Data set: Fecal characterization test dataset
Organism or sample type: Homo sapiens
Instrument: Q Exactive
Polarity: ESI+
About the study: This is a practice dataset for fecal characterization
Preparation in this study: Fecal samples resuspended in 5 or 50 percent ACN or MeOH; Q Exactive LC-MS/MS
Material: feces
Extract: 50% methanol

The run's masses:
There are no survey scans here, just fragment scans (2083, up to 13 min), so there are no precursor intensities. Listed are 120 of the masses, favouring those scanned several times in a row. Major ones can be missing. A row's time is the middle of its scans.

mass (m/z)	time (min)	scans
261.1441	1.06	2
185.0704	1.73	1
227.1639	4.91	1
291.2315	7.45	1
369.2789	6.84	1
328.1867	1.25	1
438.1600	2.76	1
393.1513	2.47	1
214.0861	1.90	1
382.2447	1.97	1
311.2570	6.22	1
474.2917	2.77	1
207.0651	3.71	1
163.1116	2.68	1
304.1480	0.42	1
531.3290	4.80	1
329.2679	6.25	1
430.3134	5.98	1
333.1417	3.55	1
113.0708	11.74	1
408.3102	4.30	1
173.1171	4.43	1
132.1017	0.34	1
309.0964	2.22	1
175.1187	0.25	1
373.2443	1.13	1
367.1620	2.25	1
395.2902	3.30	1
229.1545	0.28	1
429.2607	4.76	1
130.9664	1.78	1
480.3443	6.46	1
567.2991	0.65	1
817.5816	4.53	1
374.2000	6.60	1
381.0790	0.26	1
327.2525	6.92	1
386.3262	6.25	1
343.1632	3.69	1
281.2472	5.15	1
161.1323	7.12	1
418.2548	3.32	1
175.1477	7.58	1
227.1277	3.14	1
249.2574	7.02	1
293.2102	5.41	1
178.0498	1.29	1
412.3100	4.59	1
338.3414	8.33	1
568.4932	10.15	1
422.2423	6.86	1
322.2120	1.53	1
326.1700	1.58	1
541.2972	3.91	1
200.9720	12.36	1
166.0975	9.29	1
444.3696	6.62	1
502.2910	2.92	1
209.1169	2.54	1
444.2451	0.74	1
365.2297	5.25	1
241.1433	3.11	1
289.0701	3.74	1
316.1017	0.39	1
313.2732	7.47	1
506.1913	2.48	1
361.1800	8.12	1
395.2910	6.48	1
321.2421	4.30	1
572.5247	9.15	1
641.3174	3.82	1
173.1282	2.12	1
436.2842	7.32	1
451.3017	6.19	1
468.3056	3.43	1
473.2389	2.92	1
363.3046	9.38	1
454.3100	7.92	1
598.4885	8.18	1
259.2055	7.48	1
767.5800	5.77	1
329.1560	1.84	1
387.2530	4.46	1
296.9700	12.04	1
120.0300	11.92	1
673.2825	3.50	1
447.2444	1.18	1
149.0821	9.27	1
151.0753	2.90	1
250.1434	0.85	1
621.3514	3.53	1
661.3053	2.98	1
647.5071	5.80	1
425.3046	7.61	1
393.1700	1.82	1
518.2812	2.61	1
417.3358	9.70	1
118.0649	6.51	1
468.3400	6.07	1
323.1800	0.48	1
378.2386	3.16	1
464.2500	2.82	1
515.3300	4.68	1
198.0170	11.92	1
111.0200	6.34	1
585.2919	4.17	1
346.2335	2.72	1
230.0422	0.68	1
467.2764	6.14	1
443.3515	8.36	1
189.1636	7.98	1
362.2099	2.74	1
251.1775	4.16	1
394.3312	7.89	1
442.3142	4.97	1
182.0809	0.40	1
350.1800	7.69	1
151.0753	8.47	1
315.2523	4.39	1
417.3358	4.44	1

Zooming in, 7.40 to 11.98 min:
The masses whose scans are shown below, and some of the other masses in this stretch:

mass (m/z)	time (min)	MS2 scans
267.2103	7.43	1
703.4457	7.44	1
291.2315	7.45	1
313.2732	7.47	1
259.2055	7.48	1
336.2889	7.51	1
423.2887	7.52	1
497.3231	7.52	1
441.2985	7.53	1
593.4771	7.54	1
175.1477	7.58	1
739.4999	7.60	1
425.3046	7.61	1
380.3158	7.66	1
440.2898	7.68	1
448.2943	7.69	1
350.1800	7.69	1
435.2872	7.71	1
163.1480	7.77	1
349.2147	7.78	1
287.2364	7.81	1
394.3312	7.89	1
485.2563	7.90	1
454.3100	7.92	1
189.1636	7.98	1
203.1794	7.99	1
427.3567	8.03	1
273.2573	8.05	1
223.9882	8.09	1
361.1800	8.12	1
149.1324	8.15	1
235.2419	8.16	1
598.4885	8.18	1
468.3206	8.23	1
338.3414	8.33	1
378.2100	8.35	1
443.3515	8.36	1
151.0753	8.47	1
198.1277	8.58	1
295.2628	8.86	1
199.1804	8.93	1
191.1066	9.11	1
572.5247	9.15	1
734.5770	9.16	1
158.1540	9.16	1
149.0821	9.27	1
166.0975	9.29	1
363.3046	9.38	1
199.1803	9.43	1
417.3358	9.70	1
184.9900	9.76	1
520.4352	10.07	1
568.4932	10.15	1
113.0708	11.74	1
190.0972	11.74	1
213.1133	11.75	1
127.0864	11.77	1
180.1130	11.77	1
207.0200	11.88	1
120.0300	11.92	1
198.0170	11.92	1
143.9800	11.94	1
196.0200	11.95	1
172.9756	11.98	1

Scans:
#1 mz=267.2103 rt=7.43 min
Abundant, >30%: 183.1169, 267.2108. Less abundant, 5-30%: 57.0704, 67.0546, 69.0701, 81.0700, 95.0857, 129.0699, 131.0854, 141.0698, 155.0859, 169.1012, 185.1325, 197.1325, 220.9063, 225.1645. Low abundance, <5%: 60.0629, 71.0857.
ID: The ion is C20H27+. (p = 0.98).
Peak formulas, by exact mass:
  57.0704: C4H9+
  67.0546: C5H7+
  69.0701: C5H9+ (loss of C15H18)
  71.0857: C5H11+ (loss of C15H16)
  81.0700: C6H9+ (loss of C14H18)
  95.0857: C7H11+ (loss of C13H16)
  129.0699: C10H9+ (loss of C10H18)
  131.0854: C10H11+ (loss of C10H16)
  141.0698: C11H9+ (loss of C9H18)
  155.0859: C12H11+ (loss of C8H16)
  169.1012: C13H13+ (loss of C7H14)
  183.1169: C14H15+ (loss of C6H12)
  185.1325: C14H17+ (loss of C6H10)
  197.1325: C15H17+ (loss of C5H10)
  225.1645: C17H21+ (loss of C3H6)
  267.2108: C20H27+ (precursor)

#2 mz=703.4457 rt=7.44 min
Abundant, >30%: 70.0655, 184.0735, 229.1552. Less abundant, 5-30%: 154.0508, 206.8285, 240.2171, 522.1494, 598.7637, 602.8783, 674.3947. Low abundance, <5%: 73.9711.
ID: Small ions: 70.0655 C4H8N+. Commonly read as 70.0655 (proline immonium), though other structures fit. Tentative formulas, best first: C46H59N2O4+, score 0.10.

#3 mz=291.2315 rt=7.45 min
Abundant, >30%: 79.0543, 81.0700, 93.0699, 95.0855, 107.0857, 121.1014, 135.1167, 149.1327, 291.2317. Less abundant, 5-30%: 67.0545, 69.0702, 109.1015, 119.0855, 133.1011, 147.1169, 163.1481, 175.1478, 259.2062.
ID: The ion is C19H31O2+. (p = 1.00). Class: Fatty Acyls.
Peak formulas, by exact mass:
  67.0545: C5H7+
  69.0702: C5H9+
  79.0543: C6H7+
  81.0700: C6H9+
  93.0699: C7H9+ (loss of C12H22O2)
  95.0855: C7H11+ (loss of C12H20O2)
  107.0857: C8H11+ (loss of C11H20O2)
  109.1015: C8H13+ (loss of C11H18O2)
  119.0855: C9H11+ (loss of C10H20O2)
  121.1014: C9H13+ (loss of C10H18O2)
  133.1011: C10H13+ (loss of C9H18O2)
  135.1167: C10H15+ (loss of C9H16O2)
  147.1169: C11H15+ (loss of C8H16O2)
  149.1327: C11H17+ (loss of C8H14O2)
  163.1481: C12H19+ (loss of C7H12O2)
  175.1478: C13H19+ (loss of C6H12O2)
  259.2062: C18H27O+ (loss of CH4O)
  291.2317: C19H31O2+ (precursor)

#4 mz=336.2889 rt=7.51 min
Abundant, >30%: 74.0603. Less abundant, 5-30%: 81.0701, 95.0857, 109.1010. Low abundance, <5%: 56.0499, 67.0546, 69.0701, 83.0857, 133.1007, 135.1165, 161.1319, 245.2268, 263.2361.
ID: Ion C21H38NO2+, likely [M+H]+ of C21H37NO2; structure open. (p = 0.80).
Peak formulas, by exact mass:
  67.0546: C5H7+
  74.0603: C3H8NO+
  81.0701: C6H9+
  95.0857: C7H11+
  109.1010: C8H13+
  245.2268: C18H29+ (loss of C3H9NO2)
Structure candidates for C21H37NO2 [M+H]+, most likely first:
  0.09 CCCCCC=CCC=CCCCCCCCC(=O)NC1CC1O (in silico)
  0.06 CCCCCC=CCC=CCCCCCCCC(=O)NCC(C)=O (in silico)
  0.85 other

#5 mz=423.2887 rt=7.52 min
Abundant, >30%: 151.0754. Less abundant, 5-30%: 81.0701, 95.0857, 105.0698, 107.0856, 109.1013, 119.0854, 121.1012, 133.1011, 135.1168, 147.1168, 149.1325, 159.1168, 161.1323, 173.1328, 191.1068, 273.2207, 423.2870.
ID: The ion is C28H39O3+. (p = 0.99).
Peak formulas, by exact mass:
  81.0701: C6H9+
  95.0857: C7H11+
  105.0698: C8H9+
  107.0856: C8H11+
  109.1013: C8H13+
  119.0854: C9H11+
  121.1012: C9H13+
  133.1011: C10H13+
  135.1168: C10H15+
  147.1168: C11H15+
  149.1325: C11H17+
  151.0754: C9H11O2+
  159.1168: C12H15+
  161.1323: C12H17+
  173.1328: C13H17+
  191.1068: C12H15O2+
  273.2207: C19H29O+ (loss of C9H10O2)
  423.2870: C28H39O3+ (precursor)

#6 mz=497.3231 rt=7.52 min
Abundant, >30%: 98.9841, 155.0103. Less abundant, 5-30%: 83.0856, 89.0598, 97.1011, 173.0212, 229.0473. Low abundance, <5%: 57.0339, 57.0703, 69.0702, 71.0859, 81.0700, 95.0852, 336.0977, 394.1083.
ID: Lipid LPG O-18:1 (C24H49O8P, [M+H]+); chains and positions are not fixed. (p = 0.94).
Peak formulas, by exact mass:
  69.0702: C5H9+
  83.0856: C6H11+
  89.0598: C4H9O2+
  97.1011: C7H13+
  98.9841: H4O4P+
  155.0103: C3H8O5P+
  173.0212: C3H10O6P+
  229.0473: C6H14O7P+

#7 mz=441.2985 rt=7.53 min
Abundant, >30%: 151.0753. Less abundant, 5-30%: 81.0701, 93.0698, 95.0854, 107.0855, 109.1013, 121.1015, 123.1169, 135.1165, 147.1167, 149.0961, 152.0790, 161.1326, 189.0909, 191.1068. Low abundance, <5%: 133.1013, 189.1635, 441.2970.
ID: Tentatively 13'-carboxy-gamma-tocotrienol, CC(=CCCC(C)=CCCC1(C)CCc2cc(O)c(C)c(C)c2O1)CCC=C(C)C(=O)O or a related isomer (C28H40O4, [M+H]+). (p = 0.52). Class: Prenol lipids.
Peak formulas, by exact mass:
  81.0701: C6H9+
  93.0698: C7H9+
  95.0854: C7H11+
  107.0855: C8H11+
  109.1013: C8H13+
  121.1015: C9H13+
  123.1169: C9H15+
  133.1013: C10H13+
  135.1165: C10H15+
  147.1167: C11H15+
  149.0961: C10H13O+
  151.0753: C9H11O2+
  161.1326: C12H17+
  189.0909: C12H13O2+
  189.1635: C14H21+
  191.1068: C12H15O2+
  441.2970: C28H41O4+ (precursor)
Structure candidates for C28H40O4 [M+H]+, most likely first:
  0.41 13'-carboxy-gamma-tocotrienol, CC(=CCCC(C)=CCCC1(C)CCc2cc(O)c(C)c(C)c2O1)CCC=C(C)C(=O)O
  0.05 CC(=CCCC(C)=CCCC1(C)CCc2c(C)c(O)cc(C)c2O1)CCC=C(C)C(=O)O
  0.54 other

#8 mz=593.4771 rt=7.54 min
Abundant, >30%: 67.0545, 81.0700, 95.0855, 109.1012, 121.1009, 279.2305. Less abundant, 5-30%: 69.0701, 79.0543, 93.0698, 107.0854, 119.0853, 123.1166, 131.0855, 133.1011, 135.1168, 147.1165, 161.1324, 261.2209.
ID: The ion is C36H65O6+. (p = 0.99). Class: Fatty Acyls.
Peak formulas, by exact mass:
  67.0545: C5H7+
  69.0701: C5H9+
  79.0543: C6H7+
  81.0700: C6H9+
  93.0698: C7H9+
  95.0855: C7H11+
  107.0854: C8H11+
  109.1012: C8H13+
  119.0853: C9H11+
  121.1009: C9H13+
  123.1166: C9H15+
  131.0855: C10H11+
  133.1011: C10H13+
  135.1168: C10H15+
  147.1165: C11H15+
  161.1324: C12H17+
  261.2209: C18H29O+

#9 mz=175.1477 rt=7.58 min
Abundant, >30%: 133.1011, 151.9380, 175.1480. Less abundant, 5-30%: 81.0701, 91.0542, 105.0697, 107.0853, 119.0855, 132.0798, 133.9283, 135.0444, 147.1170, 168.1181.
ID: The ion is C13H19+. (p = 1.00).
Peak formulas, by exact mass:
  81.0701: C6H9+ (loss of C7H10)
  91.0542: C7H7+ (loss of C6H12)
  105.0697: C8H9+ (loss of C5H10)
  107.0853: C8H11+ (loss of C5H8)
  119.0855: C9H11+ (loss of C4H8)
  133.1011: C10H13+ (loss of C3H6)
  147.1170: C11H15+ (loss of C2H4)
  175.1480: C13H19+ (precursor)

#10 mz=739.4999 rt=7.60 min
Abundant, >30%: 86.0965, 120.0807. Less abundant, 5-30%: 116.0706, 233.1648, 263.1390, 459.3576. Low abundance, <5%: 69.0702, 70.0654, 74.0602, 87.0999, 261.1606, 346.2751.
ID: Ion C42H67N4O7+, likely [M+H]+ of C42H66N4O7; structure open. (p = 0.92). Class: Carboxylic acids and derivatives.
Peak formulas, by exact mass:
  69.0702: C5H9+
  86.0965: C5H12N+
  116.0706: C5H10NO2+
  120.0807: C8H10N+
  233.1648: C14H21N2O+
  263.1390: C14H19N2O3+
  459.3576: C28H47N2O3+
Structure candidates for C42H66N4O7 [M+H]+, most likely first:
  0.18 CCCCCC=CCC=CCCCCCCCC(=O)NC(C(=O)NC(C(=O)NC(Cc1ccccc1)C(=O)N1CCCC1C(=O)O)C(C)CC)C(C)O (in silico)
  0.82 other

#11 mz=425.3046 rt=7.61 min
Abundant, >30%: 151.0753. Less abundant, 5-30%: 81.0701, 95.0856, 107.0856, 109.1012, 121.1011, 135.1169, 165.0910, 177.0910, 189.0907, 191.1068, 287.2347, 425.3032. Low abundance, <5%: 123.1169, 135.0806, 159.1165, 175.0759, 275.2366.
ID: The ion is C28H41O3+. (p = 0.98).
Peak formulas, by exact mass:
  81.0701: C6H9+
  95.0856: C7H11+
  107.0856: C8H11+
  109.1012: C8H13+
  121.1011: C9H13+
  123.1169: C9H15+
  135.0806: C9H11O+
  135.1169: C10H15+
  151.0753: C9H11O2+
  165.0910: C10H13O2+
  177.0910: C11H13O2+
  189.0907: C12H13O2+
  191.1068: C12H15O2+
  425.3032: C28H41O3+ (precursor)

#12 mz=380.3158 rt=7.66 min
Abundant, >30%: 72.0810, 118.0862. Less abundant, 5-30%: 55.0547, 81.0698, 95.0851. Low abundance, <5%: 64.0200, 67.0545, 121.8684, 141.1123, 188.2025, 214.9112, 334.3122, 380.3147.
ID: Ion C23H42NO3+, likely [M+H]+ of C23H41NO3; structure open. (p = 0.96). Class: Carboxylic acids and derivatives.
Peak formulas, by exact mass:
  55.0547: C4H7+
  72.0810: C4H10N+
  81.0698: C6H9+
  95.0851: C7H11+
  118.0862: C5H12NO2+
  380.3147: C23H42NO3+ (precursor)

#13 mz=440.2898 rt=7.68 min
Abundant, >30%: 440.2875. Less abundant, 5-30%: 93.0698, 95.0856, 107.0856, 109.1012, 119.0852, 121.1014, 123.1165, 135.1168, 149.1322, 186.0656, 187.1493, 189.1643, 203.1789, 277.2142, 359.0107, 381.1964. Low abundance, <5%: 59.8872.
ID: Tentative formulas, best first: C26H38N3O3+, score 0.74. Top candidate: [M+H]+ of C26H37N3O3. Under C26H38N3O3+: fragment formulas: 203.1789 C15H23+, 189.1643 C14H21+, 186.0656 C10H8N3O+, 149.1322 C11H17+, 135.1168 C10H15+, 123.1165 C9H15+, 121.1014 C9H13+, 119.0852 C9H11+, 109.1012 C8H13+, 107.0856 C8H11+, 95.0856 C7H11+, 93.0698 C7H9+.

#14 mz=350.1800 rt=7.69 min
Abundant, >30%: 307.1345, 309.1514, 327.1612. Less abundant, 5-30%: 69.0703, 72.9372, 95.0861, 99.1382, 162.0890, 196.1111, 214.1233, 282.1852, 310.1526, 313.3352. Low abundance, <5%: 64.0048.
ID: Small ions: 95.0861 C7H11+, 69.0703 C5H9+.

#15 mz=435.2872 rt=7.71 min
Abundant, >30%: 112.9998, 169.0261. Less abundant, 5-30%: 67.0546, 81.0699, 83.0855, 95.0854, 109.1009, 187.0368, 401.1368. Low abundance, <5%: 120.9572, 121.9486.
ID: Ion C22H44O6P+, likely [M+H]+ of C22H43O6P; structure open. (p = 0.97).
Peak formulas, by exact mass:
  67.0546: C5H7+
  81.0699: C6H9+
  83.0855: C6H11+
  95.0854: C7H11+
  109.1009: C8H13+
  112.9998: CH6O4P+
  169.0261: C4H10O5P+
  187.0368: C4H12O6P+
Structure candidates for C22H43O6P [M+H]+, most likely first:
  0.15 CCCCCCCCC=CCCCCCCC=COCC(O)COP(=O)(O)OC (in silico)
  0.85 other

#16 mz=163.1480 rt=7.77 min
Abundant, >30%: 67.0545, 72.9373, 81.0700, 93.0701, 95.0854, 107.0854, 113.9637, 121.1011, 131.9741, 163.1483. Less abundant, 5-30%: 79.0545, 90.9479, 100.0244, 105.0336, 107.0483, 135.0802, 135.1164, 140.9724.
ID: The ion is C12H19+. (p = 0.99).
Peak formulas, by exact mass:
  67.0545: C5H7+ (loss of C7H12)
  79.0545: C6H7+ (loss of C6H12)
  81.0700: C6H9+ (loss of C6H10)
  93.0701: C7H9+ (loss of C5H10)
  95.0854: C7H11+ (loss of C5H8)
  107.0854: C8H11+ (loss of C4H8)
  121.1011: C9H13+ (loss of C3H6)
  135.1164: C10H15+ (loss of C2H4)
  163.1483: C12H19+ (precursor)

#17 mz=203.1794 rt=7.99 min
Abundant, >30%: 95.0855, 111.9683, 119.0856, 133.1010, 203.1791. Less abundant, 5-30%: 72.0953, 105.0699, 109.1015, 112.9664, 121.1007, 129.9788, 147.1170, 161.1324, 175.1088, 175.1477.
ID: The ion is C15H23+. (p = 1.00).
Peak formulas, by exact mass:
  95.0855: C7H11+ (loss of C8H12)
  105.0699: C8H9+ (loss of C7H14)
  109.1015: C8H13+ (loss of C7H10)
  119.0856: C9H11+ (loss of C6H12)
  121.1007: C9H13+ (loss of C6H10)
  133.1010: C10H13+ (loss of C5H10)
  147.1170: C11H15+ (loss of C4H8)
  161.1324: C12H17+ (loss of C3H6)
  175.1477: C13H19+ (loss of C2H4)
  203.1791: C15H23+ (precursor)

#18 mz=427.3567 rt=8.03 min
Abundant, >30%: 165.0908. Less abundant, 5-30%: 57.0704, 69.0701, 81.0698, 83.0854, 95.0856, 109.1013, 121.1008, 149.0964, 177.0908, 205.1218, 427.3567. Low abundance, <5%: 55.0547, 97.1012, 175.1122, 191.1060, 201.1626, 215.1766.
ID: Tentatively CC(C)=CCCC(C)=CCCC(C)CCCC1(C)CCc2c(C)c(O)c(C)c(C)c2O1 or a related isomer (C29H46O2, [M+H]+). (p = 0.51). Class: Prenol lipids.
Peak formulas, by exact mass:
  55.0547: C4H7+
  57.0704: C4H9+
  69.0701: C5H9+
  81.0698: C6H9+
  83.0854: C6H11+
  95.0856: C7H11+
  97.1012: C7H13+
  109.1013: C8H13+
  121.1008: C9H13+
  149.0964: C10H13O+
  165.0908: C10H13O2+
  175.1122: C12H15O+
  177.0908: C11H13O2+
  191.1060: C12H15O2+
  205.1218: C13H17O2+
  427.3567: C29H47O2+ (precursor)
Structure candidates for C29H46O2 [M+H]+, most likely first:
  0.46 CC(C)=CCCC(C)=CCCC(C)CCCC1(C)CCc2c(C)c(O)c(C)c(C)c2O1
  0.54 other

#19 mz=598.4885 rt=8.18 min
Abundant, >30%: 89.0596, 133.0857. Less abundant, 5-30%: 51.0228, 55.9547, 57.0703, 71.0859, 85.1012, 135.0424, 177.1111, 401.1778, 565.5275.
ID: Tentatively CCCCCCCCCCCCCCCOCCOCCOCCOCCOCCOCCOCCOCCO or a related isomer (C31H64O9, [M+NH4]+). (p = 0.62). Class: Organooxygen compounds.
Peak formulas, by exact mass:
  51.0228: C4H3+
  57.0703: C4H9+
  71.0859: C5H11+
  85.1012: C6H13+

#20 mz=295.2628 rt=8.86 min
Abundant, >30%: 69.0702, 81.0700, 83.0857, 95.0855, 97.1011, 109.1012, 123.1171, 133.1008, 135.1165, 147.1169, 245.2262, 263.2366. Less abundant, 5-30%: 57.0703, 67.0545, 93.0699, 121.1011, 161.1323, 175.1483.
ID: Tentatively the lipid FA 18:1;O methyl ester (C19H36O3, [M+H-H2O]+). (p = 0.66).
Peak formulas, by exact mass:
  57.0703: C4H9+
  67.0545: C5H7+
  69.0702: C5H9+
  81.0700: C6H9+
  83.0857: C6H11+
  93.0699: C7H9+
  95.0855: C7H11+
  97.1011: C7H13+ (loss of C12H22O2)
  109.1012: C8H13+ (loss of C11H22O2)
  121.1011: C9H13+ (loss of C10H22O2)
  123.1171: C9H15+ (loss of C10H20O2)
  133.1008: C10H13+
  135.1165: C10H15+ (loss of C9H20O2)
  147.1169: C11H15+
  161.1323: C12H17+
  245.2262: C18H29+
  263.2366: C18H31O+ (loss of CH4O)

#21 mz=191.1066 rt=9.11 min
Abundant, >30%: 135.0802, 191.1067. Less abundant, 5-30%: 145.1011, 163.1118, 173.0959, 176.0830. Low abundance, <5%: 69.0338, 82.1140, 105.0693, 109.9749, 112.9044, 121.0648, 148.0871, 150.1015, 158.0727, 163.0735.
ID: Ion C12H15O2+, likely [M+H]+ of C12H14O2; structure open. (p = 0.90).
Peak formulas, by exact mass:
  69.0338: C4H5O+ (loss of C8H10O)
  105.0693: C8H9+ (loss of C4H6O2)
  121.0648: C8H9O+ (loss of C4H6O)
  135.0802: C9H11O+ (loss of C3H4O)
  145.1011: C11H13+ (loss of CH2O2)
  163.1118: C11H15O+ (loss of CO)
  173.0959: C12H13O+ (loss of H2O)
  176.0830: C11H12O2+•
  191.1067: C12H15O2+ (precursor)

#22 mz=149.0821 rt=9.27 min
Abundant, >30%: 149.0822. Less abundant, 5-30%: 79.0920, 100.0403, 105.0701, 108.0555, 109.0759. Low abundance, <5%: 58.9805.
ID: Ion formula probably C7H9N4+.

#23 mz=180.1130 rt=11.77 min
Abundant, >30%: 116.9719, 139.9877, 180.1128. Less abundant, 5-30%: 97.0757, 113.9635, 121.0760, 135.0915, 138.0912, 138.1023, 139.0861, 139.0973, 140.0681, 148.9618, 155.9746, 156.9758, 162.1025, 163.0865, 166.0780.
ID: Ion formula probably C9H14N3O+. Some main peaks are unassigned, so the spectrum may be mixed.

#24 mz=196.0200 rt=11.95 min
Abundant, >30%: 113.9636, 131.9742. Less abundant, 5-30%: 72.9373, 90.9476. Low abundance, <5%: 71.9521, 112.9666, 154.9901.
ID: Reads as inorganic or metal-containing ion. (p = 0.80)

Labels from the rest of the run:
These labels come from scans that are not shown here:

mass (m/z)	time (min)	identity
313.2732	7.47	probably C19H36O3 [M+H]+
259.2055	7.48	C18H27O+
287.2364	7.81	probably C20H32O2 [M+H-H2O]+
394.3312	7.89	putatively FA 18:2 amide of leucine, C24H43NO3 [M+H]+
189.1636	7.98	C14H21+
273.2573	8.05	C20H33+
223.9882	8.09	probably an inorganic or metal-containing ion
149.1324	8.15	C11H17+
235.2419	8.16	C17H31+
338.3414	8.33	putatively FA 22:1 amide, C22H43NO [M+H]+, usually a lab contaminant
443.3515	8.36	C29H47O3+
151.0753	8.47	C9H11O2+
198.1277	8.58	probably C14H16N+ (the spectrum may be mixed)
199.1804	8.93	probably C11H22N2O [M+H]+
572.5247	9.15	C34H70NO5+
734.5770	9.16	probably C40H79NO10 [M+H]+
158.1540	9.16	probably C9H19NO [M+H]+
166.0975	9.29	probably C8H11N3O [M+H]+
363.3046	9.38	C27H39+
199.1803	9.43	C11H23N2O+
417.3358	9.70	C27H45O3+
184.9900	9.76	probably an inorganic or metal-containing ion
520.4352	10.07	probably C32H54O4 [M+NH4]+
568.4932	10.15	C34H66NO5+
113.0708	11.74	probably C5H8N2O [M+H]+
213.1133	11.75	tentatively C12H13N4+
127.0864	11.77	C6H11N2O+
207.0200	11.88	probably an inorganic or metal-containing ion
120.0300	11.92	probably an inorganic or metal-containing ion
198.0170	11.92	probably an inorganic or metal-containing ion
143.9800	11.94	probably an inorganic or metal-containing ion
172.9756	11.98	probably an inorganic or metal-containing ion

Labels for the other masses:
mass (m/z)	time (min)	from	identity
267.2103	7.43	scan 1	C20H27+
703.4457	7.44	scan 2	not assigned
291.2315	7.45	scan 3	C19H31O2+
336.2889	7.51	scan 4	probably C21H37NO2 [M+H]+
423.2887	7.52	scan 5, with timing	probably [M+H-H2O]+ of the molecule that gives 441.2985 (tentatively 13'-carboxy-gamma-tocotrienol or an isomer)
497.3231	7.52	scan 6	LPG O-18:1, C24H49O8P [M+H]+
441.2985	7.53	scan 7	tentatively 13'-carboxy-gamma-tocotrienol or an isomer, C28H40O4 [M+H]+
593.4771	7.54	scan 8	C36H65O6+
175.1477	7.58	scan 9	C13H19+
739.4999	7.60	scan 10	probably C42H66N4O7 [M+H]+
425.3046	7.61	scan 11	C28H41O3+
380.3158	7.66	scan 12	probably C23H41NO3 [M+H]+
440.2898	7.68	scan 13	not assigned
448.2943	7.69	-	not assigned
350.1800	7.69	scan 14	not assigned
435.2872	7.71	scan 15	probably C22H43O6P [M+H]+
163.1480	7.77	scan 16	C12H19+
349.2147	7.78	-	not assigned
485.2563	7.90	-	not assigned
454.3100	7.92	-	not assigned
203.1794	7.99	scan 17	C15H23+
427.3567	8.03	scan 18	tentatively CC(C)=CCCC(C)=CCCC(C)CCCC1(C)CCc2c(C)c(O)c(C)c(C)c2O1 or an isomer, C29H46O2 [M+H]+
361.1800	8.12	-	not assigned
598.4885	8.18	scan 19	tentatively CCCCCCCCCCCCCCCOCCOCCOCCOCCOCCOCCOCCOCCO or an isomer, C31H64O9 [M+NH4]+, usually a lab contaminant
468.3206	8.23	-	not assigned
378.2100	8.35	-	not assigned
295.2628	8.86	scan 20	tentatively FA 18:1;O methyl ester, C19H36O3 [M+H-H2O]+
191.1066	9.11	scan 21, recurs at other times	probably C12H14O2 [M+H]+ (perhaps background, or a peak's tail)
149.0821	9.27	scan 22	tentatively C7H9N4+
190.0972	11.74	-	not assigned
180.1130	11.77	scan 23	tentatively C9H14N3O+ (the spectrum may be mixed)
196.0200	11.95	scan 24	probably an inorganic or metal-containing ion

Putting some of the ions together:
- At 7.53 min, 2 masses probably come from one molecule, tentatively 13'-carboxy-gamma-tocotrienol or an isomer (C28H40O4): 441.2985 [M+H]+ and 423.2887 [M+H-H2O]+.